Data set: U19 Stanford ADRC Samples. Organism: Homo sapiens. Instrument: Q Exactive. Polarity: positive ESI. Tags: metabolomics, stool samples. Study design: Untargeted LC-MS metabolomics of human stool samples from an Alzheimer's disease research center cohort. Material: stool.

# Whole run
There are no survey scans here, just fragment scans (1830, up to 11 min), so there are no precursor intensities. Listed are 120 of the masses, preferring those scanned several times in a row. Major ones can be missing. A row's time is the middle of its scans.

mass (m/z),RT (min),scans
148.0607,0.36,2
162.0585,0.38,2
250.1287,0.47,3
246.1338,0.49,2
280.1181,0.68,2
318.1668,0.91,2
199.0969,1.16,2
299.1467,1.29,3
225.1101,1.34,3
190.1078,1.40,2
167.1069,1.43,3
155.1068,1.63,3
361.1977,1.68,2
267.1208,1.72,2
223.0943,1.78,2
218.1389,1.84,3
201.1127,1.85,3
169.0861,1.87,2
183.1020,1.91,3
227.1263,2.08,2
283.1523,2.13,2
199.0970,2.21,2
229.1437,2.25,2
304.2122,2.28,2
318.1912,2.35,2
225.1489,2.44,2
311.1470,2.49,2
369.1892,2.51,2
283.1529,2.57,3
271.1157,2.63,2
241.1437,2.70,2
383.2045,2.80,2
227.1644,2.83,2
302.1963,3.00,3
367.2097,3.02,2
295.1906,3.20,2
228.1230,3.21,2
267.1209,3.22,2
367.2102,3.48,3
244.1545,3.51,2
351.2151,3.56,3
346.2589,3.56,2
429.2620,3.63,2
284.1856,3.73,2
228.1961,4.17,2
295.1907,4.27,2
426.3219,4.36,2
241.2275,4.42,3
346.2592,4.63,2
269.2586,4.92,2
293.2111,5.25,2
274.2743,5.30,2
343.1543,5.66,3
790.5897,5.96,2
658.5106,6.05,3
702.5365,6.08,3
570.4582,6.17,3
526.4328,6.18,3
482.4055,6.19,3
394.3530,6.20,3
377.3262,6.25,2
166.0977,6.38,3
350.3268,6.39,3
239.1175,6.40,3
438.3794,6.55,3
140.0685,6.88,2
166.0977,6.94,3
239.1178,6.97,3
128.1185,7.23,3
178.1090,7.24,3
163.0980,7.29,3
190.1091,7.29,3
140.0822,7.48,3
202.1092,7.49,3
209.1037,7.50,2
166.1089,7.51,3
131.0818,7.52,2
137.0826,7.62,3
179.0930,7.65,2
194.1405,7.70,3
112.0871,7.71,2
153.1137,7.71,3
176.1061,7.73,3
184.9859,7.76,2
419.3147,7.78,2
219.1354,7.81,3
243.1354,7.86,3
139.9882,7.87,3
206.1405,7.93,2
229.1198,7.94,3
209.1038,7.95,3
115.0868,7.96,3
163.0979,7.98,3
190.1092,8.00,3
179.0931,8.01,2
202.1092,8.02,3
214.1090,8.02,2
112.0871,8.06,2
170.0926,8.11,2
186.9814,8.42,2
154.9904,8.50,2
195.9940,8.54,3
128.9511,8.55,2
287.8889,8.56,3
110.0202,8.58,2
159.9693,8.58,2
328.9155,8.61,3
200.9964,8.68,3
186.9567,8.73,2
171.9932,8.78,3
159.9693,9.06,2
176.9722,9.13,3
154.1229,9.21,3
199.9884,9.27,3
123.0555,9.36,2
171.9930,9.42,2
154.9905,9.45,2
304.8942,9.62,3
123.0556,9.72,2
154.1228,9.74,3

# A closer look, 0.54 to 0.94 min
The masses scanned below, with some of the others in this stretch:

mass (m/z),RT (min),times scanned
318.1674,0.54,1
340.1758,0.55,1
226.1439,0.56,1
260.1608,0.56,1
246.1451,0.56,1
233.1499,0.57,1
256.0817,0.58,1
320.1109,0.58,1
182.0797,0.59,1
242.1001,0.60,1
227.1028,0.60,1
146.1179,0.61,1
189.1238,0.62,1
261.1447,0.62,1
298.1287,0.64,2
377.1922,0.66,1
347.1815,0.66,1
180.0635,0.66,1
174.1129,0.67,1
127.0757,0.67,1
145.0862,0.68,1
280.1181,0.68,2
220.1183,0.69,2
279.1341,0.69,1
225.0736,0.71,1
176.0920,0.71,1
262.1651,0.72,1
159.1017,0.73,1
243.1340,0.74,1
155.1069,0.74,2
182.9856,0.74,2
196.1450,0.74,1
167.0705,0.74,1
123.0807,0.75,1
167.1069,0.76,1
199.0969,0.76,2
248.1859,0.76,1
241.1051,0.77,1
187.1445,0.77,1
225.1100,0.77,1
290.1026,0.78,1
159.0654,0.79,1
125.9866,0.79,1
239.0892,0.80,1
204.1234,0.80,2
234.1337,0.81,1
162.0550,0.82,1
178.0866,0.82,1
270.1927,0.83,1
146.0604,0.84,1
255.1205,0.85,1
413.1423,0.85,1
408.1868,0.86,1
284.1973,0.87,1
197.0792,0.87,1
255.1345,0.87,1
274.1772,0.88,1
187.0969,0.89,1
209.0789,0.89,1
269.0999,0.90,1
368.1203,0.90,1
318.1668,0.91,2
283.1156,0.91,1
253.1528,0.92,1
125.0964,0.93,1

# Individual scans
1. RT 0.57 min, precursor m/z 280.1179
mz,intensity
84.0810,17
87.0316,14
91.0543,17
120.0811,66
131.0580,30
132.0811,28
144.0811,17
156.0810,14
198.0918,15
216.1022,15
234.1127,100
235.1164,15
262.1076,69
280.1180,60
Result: The ion is C14H18NO5+. Confidence 0.99. Class: Carboxylic acids and derivatives.
Assigned peaks: m/z 280.1180 C14H18NO5+ precursor; m/z 262.1076 C14H16NO4+ (loss of H2O); m/z 234.1127 C13H16NO3+ (loss of CH2O2); m/z 216.1022 C13H14NO2+ (loss of CH2O2 + H2O); m/z 198.0918 C13H12NO+; m/z 156.0810 C11H10N+ (loss of C3H8O5); m/z 144.0811 C10H10N+ (loss of C4H8O5); m/z 132.0811 C9H10N+ (loss of C5H8O5); m/z 120.0811 C8H10N+ (loss of C6H8O5); m/z 91.0543 C7H7+ (loss of C7H11NO5); m/z 84.0810 C5H10N+ (loss of C9H8O5)

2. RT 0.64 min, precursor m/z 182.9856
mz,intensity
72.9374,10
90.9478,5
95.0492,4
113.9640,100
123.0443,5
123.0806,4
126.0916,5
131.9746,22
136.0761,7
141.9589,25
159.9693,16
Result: Likely inorganic or metal-containing ion. Confidence 0.80.

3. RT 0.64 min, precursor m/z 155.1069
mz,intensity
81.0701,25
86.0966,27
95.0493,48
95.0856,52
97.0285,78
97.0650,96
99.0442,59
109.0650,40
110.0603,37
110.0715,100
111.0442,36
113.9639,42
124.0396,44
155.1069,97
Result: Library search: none. Formula: undetermined. Neutral losses: C2H6O to 109.0650, C4H8 to 99.0442, C2H4O2 to 95.0856. Fragments with one fitting formula: 111.0442 C6H7O2+, 110.0715 C5H8N3+, 110.0603 C6H8NO+, 109.0650 C7H9O+, 99.0442 C5H7O2+, 97.0650 C6H9O+, 97.0285 C5H5O2+, 95.0856 C7H11+, 95.0493 C6H7O+, 86.0966 C5H12N+, 81.0701 C6H9+.

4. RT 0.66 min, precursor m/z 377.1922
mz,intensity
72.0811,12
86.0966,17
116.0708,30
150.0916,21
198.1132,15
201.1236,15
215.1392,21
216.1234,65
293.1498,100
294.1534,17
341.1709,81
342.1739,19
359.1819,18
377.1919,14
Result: Likely formula C16H28N2O8 ([M+H]+, ion C16H29N2O8+). Confidence 0.93. Class: Carboxylic acids and derivatives.
Assigned peaks: m/z 377.1919 C16H29N2O8+ precursor; m/z 359.1819 C16H27N2O7+ (loss of H2O); m/z 341.1709 C16H25N2O6+ (loss of 2 H2O); m/z 293.1498 C15H21N2O4+; m/z 216.1234 C10H18NO4+ (loss of C6H11NO4); m/z 215.1392 C10H19N2O3+ (loss of C6H10O5); m/z 201.1236 C9H17N2O3+ (loss of C7H12O5); m/z 198.1132 C10H16NO3+ (loss of C6H13NO5); m/z 150.0916 C9H12NO+; m/z 116.0708 C5H10NO2+; m/z 86.0966 C5H12N+; m/z 72.0811 C4H10N+

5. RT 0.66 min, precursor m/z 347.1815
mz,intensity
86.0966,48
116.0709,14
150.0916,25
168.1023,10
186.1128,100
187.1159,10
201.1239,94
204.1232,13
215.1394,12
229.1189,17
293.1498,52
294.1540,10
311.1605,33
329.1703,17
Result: Likely formula C15H26N2O7 ([M+H]+, ion C15H27N2O7+). Confidence 0.72.
Assigned peaks: m/z 329.1703 C15H25N2O6+ (loss of H2O); m/z 311.1605 C15H23N2O5+ (loss of 2 H2O); m/z 293.1498 C15H21N2O4+ (loss of 3 H2O); m/z 229.1189 C10H17N2O4+ (loss of C5H10O3); m/z 215.1394 C10H19N2O3+ (loss of C5H8O4); m/z 204.1232 C9H18NO4+ (loss of C6H9NO3); m/z 201.1239 C9H17N2O3+ (loss of C6H10O4); m/z 186.1128 C9H16NO3+ (loss of C6H11NO4); m/z 168.1023 C9H14NO2+ (loss of C6H13NO5); m/z 150.0916 C9H12NO+ (loss of C6H15NO6); m/z 116.0709 C5H10NO2+; m/z 86.0966 C5H12N+

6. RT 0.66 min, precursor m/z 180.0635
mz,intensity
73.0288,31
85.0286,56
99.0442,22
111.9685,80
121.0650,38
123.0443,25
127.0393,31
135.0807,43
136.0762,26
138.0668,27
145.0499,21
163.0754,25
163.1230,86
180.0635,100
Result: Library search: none. Formula: undetermined. Fragments with one fitting formula: 138.0668 C6H8N3O+, 127.0393 C6H7O3+, 99.0442 C5H7O2+, 85.0286 C4H5O2+, 73.0288 C3H5O2+.

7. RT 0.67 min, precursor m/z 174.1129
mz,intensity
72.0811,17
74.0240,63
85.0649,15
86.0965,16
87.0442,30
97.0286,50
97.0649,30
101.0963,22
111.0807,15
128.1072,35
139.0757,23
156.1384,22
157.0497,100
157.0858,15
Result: Likely formula C8H15NO3 ([M+H]+, ion C8H16NO3+). Confidence 0.97. Class: Carboxylic acids and derivatives.
Assigned peaks: m/z 157.0858 C8H13O3+ (loss of NH3); m/z 139.0757 C8H11O2+ (loss of H2O + NH3); m/z 128.1072 C7H14NO+ (loss of CH2O2); m/z 111.0807 C7H11O+ (loss of CH5NO2); m/z 101.0963 C6H13O+ (loss of C2H3NO2); m/z 97.0649 C6H9O+ (loss of C2H7NO2); m/z 97.0286 C5H5O2+; m/z 87.0442 C4H7O2+ (loss of C4H9NO); m/z 86.0965 C5H12N+ (loss of C3H4O3); m/z 85.0649 C5H9O+ (loss of C3H7NO2); m/z 74.0240 C2H4NO2+ (loss of C6H12O); m/z 72.0811 C4H10N+ (loss of C4H6O3)

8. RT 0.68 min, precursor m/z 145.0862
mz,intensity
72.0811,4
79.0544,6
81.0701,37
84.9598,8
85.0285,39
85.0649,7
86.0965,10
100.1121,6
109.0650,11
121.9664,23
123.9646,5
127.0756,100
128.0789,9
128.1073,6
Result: Likely formula C7H12O3 ([M+H]+, ion C7H13O3+). Confidence 0.94.
Candidates for C7H12O3 [M+H]+, with the chance of each: 3-(oxolan-2-yl)propanoic acid, O=C(O)CCC1CCCO1 (6%); 5-(2-hydroxypropyl)oxolan-2-one, CC(O)CC1CCC(=O)O1 (4%); none of these (90%)
Assigned peaks: m/z 127.0756 C7H11O2+ (loss of H2O); m/z 109.0650 C7H9O+ (loss of 2 H2O); m/z 85.0649 C5H9O+ (loss of C2H4O2); m/z 85.0285 C4H5O2+ (loss of C3H8O); m/z 81.0701 C6H9+ (loss of CH2O2 + H2O); m/z 79.0544 C6H7+

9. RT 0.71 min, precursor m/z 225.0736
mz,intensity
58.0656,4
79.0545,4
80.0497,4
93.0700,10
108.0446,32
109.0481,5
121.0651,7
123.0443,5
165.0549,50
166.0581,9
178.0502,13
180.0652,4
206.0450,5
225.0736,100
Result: The ion is C9H14NaO5+. Another ion of the same compound would help confirm this. Confidence 0.97.
Assigned peaks: m/z 225.0736 C9H14NaO5+ precursor; m/z 165.0549 C9H9O3+; m/z 123.0443 C7H7O2+; m/z 121.0651 C8H9O+; m/z 93.0700 C7H9+ (loss of C2H5NaO5); m/z 79.0545 C6H7+ (loss of C3H7NaO5)

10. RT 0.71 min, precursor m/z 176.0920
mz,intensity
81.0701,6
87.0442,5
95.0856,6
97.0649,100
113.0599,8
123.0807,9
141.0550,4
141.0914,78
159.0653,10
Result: The ion is C7H14NO4+. Confidence 1.00.
Assigned peaks: m/z 159.0653 C7H11O4+ (loss of NH3); m/z 141.0550 C7H9O3+ (loss of H2O + NH3); m/z 113.0599 C6H9O2+ (loss of CH5NO2); m/z 97.0649 C6H9O+ (loss of CH5NO3); m/z 87.0442 C4H7O2+ (loss of C3H7NO2); m/z 81.0701 C6H9+ (loss of CH5NO4)

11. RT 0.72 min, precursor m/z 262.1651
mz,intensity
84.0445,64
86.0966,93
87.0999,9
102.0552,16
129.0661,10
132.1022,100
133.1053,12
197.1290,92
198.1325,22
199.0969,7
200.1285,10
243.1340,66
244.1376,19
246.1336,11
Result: Likely formula C12H23NO5 ([M+H]+, ion C12H24NO5+). A better scan would help confirm this. Confidence 0.75.
Assigned peaks: m/z 246.1336 C11H20NO5+ (loss of CH4); m/z 200.1285 C10H18NO3+ (loss of C2H6O2); m/z 199.0969 C10H15O4+; m/z 132.1022 C6H14NO2+ (loss of C6H10O3); m/z 102.0552 C4H8NO2+ (loss of C8H16O3); m/z 86.0966 C5H12N+ (loss of C7H12O5); m/z 84.0445 C4H6NO+ (loss of C8H18O4)

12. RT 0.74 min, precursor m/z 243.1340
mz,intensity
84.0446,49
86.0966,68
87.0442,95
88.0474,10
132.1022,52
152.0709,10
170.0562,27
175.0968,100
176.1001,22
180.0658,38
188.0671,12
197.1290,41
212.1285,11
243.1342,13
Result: The ion is C11H19N2O4+. Confidence 1.00.
Assigned peaks: m/z 243.1342 C11H19N2O4+ precursor; m/z 197.1290 C10H17N2O2+ (loss of CH2O2); m/z 180.0658 C9H10NO3+; m/z 175.0968 C8H15O4+ (loss of C3H4N2); m/z 152.0709 C8H10NO2+ (loss of C3H9NO2); m/z 132.1022 C6H14NO2+ (loss of C5H5NO2); m/z 87.0442 C4H7O2+ (loss of C7H12N2O2); m/z 86.0966 C5H12N+ (loss of C6H7NO4); m/z 84.0446 C4H6NO+ (loss of C7H13NO3)

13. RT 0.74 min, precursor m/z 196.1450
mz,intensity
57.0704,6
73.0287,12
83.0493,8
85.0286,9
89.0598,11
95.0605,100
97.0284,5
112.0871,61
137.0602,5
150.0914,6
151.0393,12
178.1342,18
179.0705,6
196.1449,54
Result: Likely formula C10H17N3O ([M+H]+, ion C10H18N3O+). Confidence 0.97. Class: Fatty Acyls.
Assigned peaks: m/z 196.1449 C10H18N3O+ precursor; m/z 178.1342 C10H16N3+ (loss of H2O); m/z 150.0914 C9H12NO+ (loss of CH6N2); m/z 112.0871 C5H10N3+ (loss of C5H8O); m/z 95.0605 C5H7N2+ (loss of C5H11NO); m/z 83.0493 C5H7O+ (loss of C5H11N3); m/z 57.0704 C4H9+ (loss of C6H9N3O)

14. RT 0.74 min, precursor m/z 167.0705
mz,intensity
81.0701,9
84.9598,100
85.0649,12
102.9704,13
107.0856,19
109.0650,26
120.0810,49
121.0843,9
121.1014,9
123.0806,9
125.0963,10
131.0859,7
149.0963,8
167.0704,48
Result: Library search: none. Formula: undetermined. Fragments with one fitting formula: 123.0806 C8H11O+, 109.0650 C7H9O+, 107.0856 C8H11+, 85.0649 C5H9O+, 81.0701 C6H9+.

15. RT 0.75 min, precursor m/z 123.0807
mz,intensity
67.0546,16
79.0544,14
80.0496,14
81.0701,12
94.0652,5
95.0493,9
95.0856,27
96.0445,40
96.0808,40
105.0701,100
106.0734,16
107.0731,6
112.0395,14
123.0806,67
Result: Likely formula C8H10O ([M+H]+, ion C8H11O+). Confidence 0.74.
Assigned peaks: m/z 123.0806 C8H11O+ precursor; m/z 105.0701 C8H9+ (loss of H2O); m/z 95.0856 C7H11+ (loss of CO); m/z 95.0493 C6H7O+ (loss of C2H4); m/z 81.0701 C6H9+ (loss of C2H2O); m/z 79.0544 C6H7+ (loss of C2H4O); m/z 67.0546 C5H7+ (loss of C3H4O)

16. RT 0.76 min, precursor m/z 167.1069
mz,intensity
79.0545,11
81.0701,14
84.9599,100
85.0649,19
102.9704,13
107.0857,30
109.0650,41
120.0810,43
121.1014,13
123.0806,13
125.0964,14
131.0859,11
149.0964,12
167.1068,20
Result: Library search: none. Formula: undetermined. Neutral losses: H2O to 149.0964, C2H2O to 125.0964, CH2O2 to 121.1014, C2H4O2 to 107.0857. Fragments with one fitting formula: 149.0964 C10H13O+, 125.0964 C8H13O+, 123.0806 C8H11O+, 121.1014 C9H13+, 120.0810 C8H10N+, 109.0650 C7H9O+, 107.0857 C8H11+, 85.0649 C5H9O+, 81.0701 C6H9+, 79.0545 C6H7+.

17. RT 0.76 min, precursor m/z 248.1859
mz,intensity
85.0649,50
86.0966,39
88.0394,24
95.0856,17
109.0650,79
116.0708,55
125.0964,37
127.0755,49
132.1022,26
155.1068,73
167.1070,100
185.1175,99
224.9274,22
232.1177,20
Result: Best ion formula, uncertain: C12H26NO4+. Confidence 0.78.
Assigned peaks: m/z 185.1175 C10H17O3+; m/z 167.1070 C10H15O2+; m/z 155.1068 C9H15O2+; m/z 127.0755 C7H11O2+; m/z 125.0964 C8H13O+; m/z 109.0650 C7H9O+; m/z 95.0856 C7H11+; m/z 85.0649 C5H9O+ (loss of C7H17NO3)

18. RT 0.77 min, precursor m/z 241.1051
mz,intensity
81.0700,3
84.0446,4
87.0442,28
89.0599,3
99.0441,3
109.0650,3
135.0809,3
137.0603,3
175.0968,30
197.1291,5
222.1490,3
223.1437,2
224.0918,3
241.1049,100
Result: Best ion formula, uncertain: C10H18NaO5+. This spectrum alone may not be enough to confirm it. Confidence 0.52.
Assigned peaks: m/z 241.1049 C10H18NaO5+ precursor; m/z 175.0968 C8H15O4+ (loss of C2H3NaO); m/z 137.0603 C8H9O2+; m/z 135.0809 C9H11O+; m/z 109.0650 C7H9O+; m/z 99.0441 C5H7O2+ (loss of C5H11NaO3); m/z 89.0599 C4H9O2+ (loss of C6H9NaO3); m/z 87.0442 C4H7O2+ (loss of C6H11NaO3); m/z 81.0700 C6H9+ (loss of C4H9NaO5)

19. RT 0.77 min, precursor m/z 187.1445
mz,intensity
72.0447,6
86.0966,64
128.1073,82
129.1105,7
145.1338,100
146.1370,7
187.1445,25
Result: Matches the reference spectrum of N-(5-acetamidopentyl)acetamide. Formula C9H18N2O2, ion [M+H]+, structure CC(=O)NCCCCCNC(C)=O. Class: Organic acids and derivatives > Carboxylic acids and derivatives.
Assigned peaks: m/z 187.1445 C9H19N2O2+ precursor; m/z 145.1338 C7H17N2O+ (loss of C2H2O); m/z 128.1073 C7H14NO+ (loss of C2H5NO); m/z 86.0966 C5H12N+ (loss of C4H7NO2); m/z 72.0447 C3H6NO+ (loss of C6H13NO)

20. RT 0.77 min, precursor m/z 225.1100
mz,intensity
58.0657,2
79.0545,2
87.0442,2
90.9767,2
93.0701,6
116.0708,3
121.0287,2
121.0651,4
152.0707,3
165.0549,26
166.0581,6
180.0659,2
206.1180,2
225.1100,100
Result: The ion is C10H18NaO4+. A better scan would help confirm this.

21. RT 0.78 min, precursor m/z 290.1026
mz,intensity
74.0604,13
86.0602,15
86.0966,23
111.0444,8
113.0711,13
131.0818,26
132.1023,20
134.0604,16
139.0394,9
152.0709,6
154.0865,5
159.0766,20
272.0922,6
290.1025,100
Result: Best ion formula, uncertain: C15H16NO5+. This spectrum alone may not be enough to confirm it.

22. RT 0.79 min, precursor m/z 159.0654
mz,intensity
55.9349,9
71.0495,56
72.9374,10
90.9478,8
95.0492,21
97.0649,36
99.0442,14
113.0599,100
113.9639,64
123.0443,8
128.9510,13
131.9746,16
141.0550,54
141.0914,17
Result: Likely formula C7H10O4 ([M+H]+, ion C7H11O4+). Confidence 0.97.
Assigned peaks: m/z 141.0550 C7H9O3+ (loss of H2O); m/z 123.0443 C7H7O2+ (loss of 2 H2O); m/z 113.0599 C6H9O2+ (loss of CH2O2); m/z 99.0442 C5H7O2+ (loss of C2H4O2); m/z 97.0649 C6H9O+ (loss of CH2O3); m/z 95.0492 C6H7O+ (loss of CH2O2 + H2O); m/z 71.0495 C4H7O+ (loss of C3H4O3)

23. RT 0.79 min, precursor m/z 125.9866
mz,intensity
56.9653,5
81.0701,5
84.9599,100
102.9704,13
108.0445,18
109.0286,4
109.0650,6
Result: Likely calcium adduct ion: CaC3H4NO2+. Confidence 0.65.

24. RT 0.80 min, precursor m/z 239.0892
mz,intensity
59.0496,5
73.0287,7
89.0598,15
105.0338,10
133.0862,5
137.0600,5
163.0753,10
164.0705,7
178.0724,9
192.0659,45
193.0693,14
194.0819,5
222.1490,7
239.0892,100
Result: The ion is C10H16NaO5+. Another ion of the same compound would help confirm this.

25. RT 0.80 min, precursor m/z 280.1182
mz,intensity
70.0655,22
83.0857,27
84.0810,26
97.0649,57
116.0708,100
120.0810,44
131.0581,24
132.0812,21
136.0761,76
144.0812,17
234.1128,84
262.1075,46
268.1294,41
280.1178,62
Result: Likely formula C14H17NO5 ([M+H]+, ion C14H18NO5+). Confidence 0.95. Class: Carboxylic acids and derivatives.
Assigned peaks: m/z 280.1178 C14H18NO5+ precursor; m/z 262.1075 C14H16NO4+ (loss of H2O); m/z 234.1128 C13H16NO3+ (loss of CH2O2); m/z 144.0812 C10H10N+ (loss of C4H8O5); m/z 136.0761 C8H10NO+ (loss of C6H8O4); m/z 132.0812 C9H10N+ (loss of C5H8O5); m/z 120.0810 C8H10N+ (loss of C6H8O5); m/z 116.0708 C5H10NO2+ (loss of C9H8O3); m/z 97.0649 C6H9O+ (loss of C8H9NO4); m/z 84.0810 C5H10N+ (loss of C9H8O5); m/z 83.0857 C6H11+ (loss of C8H7NO5); m/z 70.0655 C4H8N+

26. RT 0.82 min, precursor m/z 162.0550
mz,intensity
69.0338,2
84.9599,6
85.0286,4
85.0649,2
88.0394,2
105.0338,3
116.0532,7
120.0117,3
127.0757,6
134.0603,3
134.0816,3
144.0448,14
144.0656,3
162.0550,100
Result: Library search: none. Formula: undetermined. Neutral losses: H2O to 144.0448, CO to 134.0603. Fragments with one fitting formula: 85.0649 C5H9O+, 69.0338 C4H5O+.

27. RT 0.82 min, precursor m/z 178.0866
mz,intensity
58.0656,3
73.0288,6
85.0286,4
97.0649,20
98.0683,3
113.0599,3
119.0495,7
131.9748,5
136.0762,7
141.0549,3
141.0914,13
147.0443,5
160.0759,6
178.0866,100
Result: The ion is C10H12NO2+. Confidence 0.99.
Assigned peaks: m/z 178.0866 C10H12NO2+ precursor; m/z 160.0759 C10H10NO+ (loss of H2O); m/z 147.0443 C9H7O2+ (loss of CH5N); m/z 136.0762 C8H10NO+ (loss of C2H2O); m/z 119.0495 C8H7O+ (loss of C2H5NO); m/z 113.0599 C6H9O2+ (loss of C4H3N); m/z 97.0649 C6H9O+ (loss of C4H3NO); m/z 85.0286 C4H5O2+ (loss of C6H7N); m/z 73.0288 C3H5O2+ (loss of C7H7N); m/z 58.0656 C3H8N+ (loss of C7H4O2)

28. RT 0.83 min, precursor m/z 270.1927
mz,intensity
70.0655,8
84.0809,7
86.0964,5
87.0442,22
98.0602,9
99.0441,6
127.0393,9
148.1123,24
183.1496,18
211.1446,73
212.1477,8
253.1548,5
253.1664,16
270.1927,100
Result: Likely formula C12H23N5O2 ([M+H]+, ion C12H24N5O2+). Confidence 0.78.
Candidates for C12H23N5O2 [M+H]+, with the chance of each: cyclo(L-Leu-Arg), CC(C)CC1NC(=O)C(CCCNC(=N)N)NC1=O (46%); CCC(C)C1NC(=O)C(CCCNC(=N)N)NC1=O (in silico) (5%); none of these (49%)
Assigned peaks: m/z 270.1927 C12H24N5O2+ precursor; m/z 253.1664 C12H21N4O2+ (loss of NH3); m/z 211.1446 C11H19N2O2+ (loss of CH5N3); m/z 183.1496 C10H19N2O+ (loss of C2H5N3O); m/z 148.1123 C10H14N+ (loss of C2H10N4O2); m/z 99.0441 C5H7O2+ (loss of C7H17N5); m/z 98.0602 C5H8NO+ (loss of C7H16N4O); m/z 87.0442 C4H7O2+ (loss of C8H17N5); m/z 86.0964 C5H12N+ (loss of C7H12N4O2); m/z 84.0809 C5H10N+ (loss of C7H14N4O2); m/z 70.0655 C4H8N+

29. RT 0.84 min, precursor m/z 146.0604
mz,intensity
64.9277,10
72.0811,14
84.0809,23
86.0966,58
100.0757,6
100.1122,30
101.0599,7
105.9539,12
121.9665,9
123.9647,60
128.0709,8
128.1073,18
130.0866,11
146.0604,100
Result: Best ion formula, uncertain: C9H8NO+. Much of the strong signal is not assigned to this ion.

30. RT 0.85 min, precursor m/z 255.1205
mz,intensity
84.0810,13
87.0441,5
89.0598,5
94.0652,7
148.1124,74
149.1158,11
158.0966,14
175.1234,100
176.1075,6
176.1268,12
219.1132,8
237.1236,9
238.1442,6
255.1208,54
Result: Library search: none. Formula: undetermined. Fragments with one fitting formula: 158.0966 C11H12N+, 148.1124 C10H14N+, 94.0652 C6H8N+, 84.0810 C5H10N+.

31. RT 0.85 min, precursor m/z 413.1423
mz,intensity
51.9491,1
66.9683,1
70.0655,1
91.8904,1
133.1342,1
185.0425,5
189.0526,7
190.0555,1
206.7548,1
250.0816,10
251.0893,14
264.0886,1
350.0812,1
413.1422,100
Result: [M+Na]+ of C17H26O10; a weak lead is COc1cc(CC(O)CO)cc(OC)c1OC1OC(CO)C(O)C(O)C1O or something close to it. Confidence 0.61.
Assigned peaks: m/z 413.1422 C17H26NaO10+ precursor; m/z 251.0893 C11H16NaO5+ (loss of C6H10O5); m/z 250.0816 C11H15NaO5+•; m/z 189.0526 C9H10NaO3+; m/z 185.0425 C6H10NaO5+

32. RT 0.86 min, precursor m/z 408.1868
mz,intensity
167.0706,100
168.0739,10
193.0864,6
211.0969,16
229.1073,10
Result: Comes out with scan 31, and together they fit one molecule, C17H26O10, as [M+Na]+ there and [M+NH4]+ here. [M+NH4]+ of C17H26O10; a weak lead is COc1cc(CC(O)CO)cc(OC)c1OC1OC(CO)C(O)C(O)C1O or something close to it. Confidence 0.53.
Assigned peaks: m/z 229.1073 C11H17O5+ (loss of C6H13NO5); m/z 211.0969 C11H15O4+ (loss of C6H15NO6); m/z 193.0864 C11H13O3+; m/z 167.0706 C9H11O3+

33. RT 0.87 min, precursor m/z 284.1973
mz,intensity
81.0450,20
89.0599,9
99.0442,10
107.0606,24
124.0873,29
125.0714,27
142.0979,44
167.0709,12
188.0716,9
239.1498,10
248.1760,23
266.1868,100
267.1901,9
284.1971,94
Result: Likely formula C14H25N3O3 ([M+H]+, ion C14H26N3O3+). Confidence 0.83.
Candidates for C14H25N3O3 [M+H]+, with the chance of each: CCCCCC(O)CC(=O)NC(CO)Cc1cnc[nH]1 (in silico) (6%); O=C(CCCCCCCO)NC(CO)Cc1cnc[nH]1 (in silico) (3%); CCC(O)CCCCC(=O)NC(CO)Cc1cnc[nH]1 (in silico) (3%); none of these (88%)
Assigned peaks: m/z 284.1971 C14H26N3O3+ precursor; m/z 266.1868 C14H24N3O2+ (loss of H2O); m/z 248.1760 C14H22N3O+ (loss of 2 H2O); m/z 167.0709 C9H11O3+ (loss of C5H15N3); m/z 142.0979 C6H12N3O+ (loss of C8H14O2); m/z 125.0714 C6H9N2O+ (loss of C8H17NO2); m/z 124.0873 C6H10N3+ (loss of C8H16O3); m/z 107.0606 C6H7N2+ (loss of C8H19NO3); m/z 99.0442 C5H7O2+ (loss of C9H19N3O); m/z 81.0450 C4H5N2+

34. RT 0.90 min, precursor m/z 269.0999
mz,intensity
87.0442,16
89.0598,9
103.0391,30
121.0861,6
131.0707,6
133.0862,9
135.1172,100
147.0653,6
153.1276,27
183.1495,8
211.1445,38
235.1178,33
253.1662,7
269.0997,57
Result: Likely formula C11H18O6 ([M+Na]+, ion C11H18NaO6+). A better scan would help confirm this. Confidence 0.73.
Assigned peaks: m/z 269.0997 C11H18NaO6+ precursor; m/z 147.0653 C6H11O4+ (loss of C5H7NaO2); m/z 133.0862 C6H13O3+ (loss of C5H5NaO3); m/z 131.0707 C6H11O3+ (loss of C5H7NaO3); m/z 121.0861 C5H13O3+ (loss of C6H5NaO3); m/z 103.0391 C4H7O3+ (loss of C7H11NaO3); m/z 89.0598 C4H9O2+ (loss of C7H9NaO4); m/z 87.0442 C4H7O2+ (loss of C7H11NaO4)

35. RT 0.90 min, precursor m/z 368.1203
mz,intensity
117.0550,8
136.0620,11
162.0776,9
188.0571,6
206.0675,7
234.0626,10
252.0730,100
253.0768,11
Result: Likely formula C14H17N5O7 ([M+H]+, ion C14H18N5O7+). Confidence 0.99. Class: Purine nucleosides.
Candidates for C14H17N5O7 [M+H]+, with the chance of each: O=C(O)CC(Nc1ncnc2c1ncn2C1CC(O)C(CO)O1)C(=O)O (in silico) (21%); none of these (79%)
Assigned peaks: m/z 252.0730 C9H10N5O4+ (loss of C5H8O3); m/z 234.0626 C9H8N5O3+ (loss of C5H10O4); m/z 206.0675 C8H8N5O2+ (loss of C6H10O5); m/z 188.0571 C8H6N5O+ (loss of C6H12O6); m/z 162.0776 C7H8N5+; m/z 136.0620 C5H6N5+; m/z 117.0550 C5H9O3+

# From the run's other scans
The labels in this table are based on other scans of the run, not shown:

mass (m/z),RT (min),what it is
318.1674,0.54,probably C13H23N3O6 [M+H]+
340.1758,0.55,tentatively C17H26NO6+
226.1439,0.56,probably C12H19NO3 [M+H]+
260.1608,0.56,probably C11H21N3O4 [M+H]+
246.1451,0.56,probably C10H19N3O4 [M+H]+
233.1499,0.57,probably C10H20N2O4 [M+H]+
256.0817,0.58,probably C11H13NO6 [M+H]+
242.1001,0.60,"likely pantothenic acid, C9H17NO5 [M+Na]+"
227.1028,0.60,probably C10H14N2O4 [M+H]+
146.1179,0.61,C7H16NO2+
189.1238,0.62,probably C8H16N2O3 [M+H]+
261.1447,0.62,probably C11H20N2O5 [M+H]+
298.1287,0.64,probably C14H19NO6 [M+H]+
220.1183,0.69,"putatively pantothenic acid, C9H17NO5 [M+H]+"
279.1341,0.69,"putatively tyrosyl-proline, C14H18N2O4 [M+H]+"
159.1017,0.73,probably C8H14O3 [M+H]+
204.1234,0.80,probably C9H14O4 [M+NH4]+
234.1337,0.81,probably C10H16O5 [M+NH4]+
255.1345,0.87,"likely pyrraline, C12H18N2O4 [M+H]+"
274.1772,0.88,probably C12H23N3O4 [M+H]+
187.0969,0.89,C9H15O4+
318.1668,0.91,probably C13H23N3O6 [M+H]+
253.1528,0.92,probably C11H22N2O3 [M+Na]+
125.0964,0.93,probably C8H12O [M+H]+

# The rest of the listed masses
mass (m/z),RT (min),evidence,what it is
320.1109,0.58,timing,probably [M+Na]+ of the molecule that gives 298.1287 (C14H19NO6)
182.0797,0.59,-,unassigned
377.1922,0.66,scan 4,probably C16H28N2O8 [M+H]+
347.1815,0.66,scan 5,probably C15H26N2O7 [M+H]+
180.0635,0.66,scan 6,unassigned
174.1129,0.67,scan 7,probably C8H15NO3 [M+H]+
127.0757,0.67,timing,probably [M+H-H2O]+ of the molecule that gives 145.0862 (C7H12O3)
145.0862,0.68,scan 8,probably C7H12O3 [M+H]+
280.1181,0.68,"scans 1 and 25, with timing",probably [M+H-H2O]+ of the molecule that gives 298.1287 (C14H19NO6)
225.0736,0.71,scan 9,probably C9H14NaO5+
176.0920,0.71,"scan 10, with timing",probably [M+NH4]+ of the molecule that gives 159.0654 (C7H10O4)
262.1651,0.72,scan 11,probably C12H23NO5 [M+H]+
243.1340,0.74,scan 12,C11H19N2O4+
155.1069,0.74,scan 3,unassigned
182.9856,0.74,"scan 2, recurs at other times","probably an inorganic or metal-containing ion (perhaps background, or a peak's tail)"
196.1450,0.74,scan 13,probably C10H17N3O [M+H]+
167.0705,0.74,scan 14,unassigned
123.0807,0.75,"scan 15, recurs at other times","probably C8H10O [M+H]+ (perhaps background, or a peak's tail)"
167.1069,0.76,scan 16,unassigned
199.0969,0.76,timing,probably [M+H-H2O]+ of the molecule that gives 234.1337 (C10H16O5)
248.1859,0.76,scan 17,tentatively C12H26NO4+
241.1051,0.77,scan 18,tentatively C10H18NaO5+
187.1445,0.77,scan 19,"putatively N-(5-acetamidopentyl)acetamide, C9H18N2O2 [M+H]+"
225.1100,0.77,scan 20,probably C10H18NaO4+
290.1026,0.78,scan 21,tentatively C15H16NO5+
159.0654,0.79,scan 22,probably C7H10O4 [M+H]+
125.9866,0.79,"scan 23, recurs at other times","probably a calcium adduct ion (perhaps background, or a peak's tail)"
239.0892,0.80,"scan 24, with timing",probably [M+Na]+ of the molecule that gives 234.1337 (C10H16O5)
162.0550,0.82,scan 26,unassigned
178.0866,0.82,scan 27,C10H12NO2+
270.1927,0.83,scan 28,probably C12H23N5O2 [M+H]+
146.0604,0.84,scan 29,tentatively C9H8NO+ (the spectrum may be mixed)
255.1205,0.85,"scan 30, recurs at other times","unassigned (perhaps background, or a peak's tail)"
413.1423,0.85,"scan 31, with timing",probably [M+Na]+ of the molecule that gives 408.1868 (tentatively COc1cc(CC(O)CO)cc(OC)c1OC1OC(CO)C(O)C(O)C1O or an isomer)
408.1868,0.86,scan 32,"tentatively COc1cc(CC(O)CO)cc(OC)c1OC1OC(CO)C(O)C(O)C1O or an isomer, C17H26O10 [M+NH4]+"
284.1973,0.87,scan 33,probably C14H25N3O3 [M+H]+
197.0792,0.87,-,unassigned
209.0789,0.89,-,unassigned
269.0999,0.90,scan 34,probably C11H18O6 [M+Na]+
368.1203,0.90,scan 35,probably C14H17N5O7 [M+H]+
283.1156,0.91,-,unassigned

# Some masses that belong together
- At 0.64 min, 3 masses probably come from one molecule, C14H19NO6: 298.1287 [M+H]+, 320.1109 [M+Na]+ and 280.1181 [M+H-H2O]+.
- At 0.68 min, 2 masses probably come from one molecule, C7H12O3: 145.0862 [M+H]+ and 127.0757 [M+H-H2O]+.
- At 0.79 min, 2 masses probably come from one molecule, C7H10O4: 159.0654 [M+H]+ and 176.0920 [M+NH4]+.
- At 0.81 min, 3 masses probably come from one molecule, C10H16O5: 234.1337 [M+NH4]+, 239.0892 [M+Na]+ and 199.0969 [M+H-H2O]+.
- At 0.86 min, 2 masses probably come from one molecule, tentatively COc1cc(CC(O)CO)cc(OC)c1OC1OC(CO)C(O)C(O)C1O or an isomer (C17H26O10): 408.1868 [M+NH4]+ and 413.1423 [M+Na]+.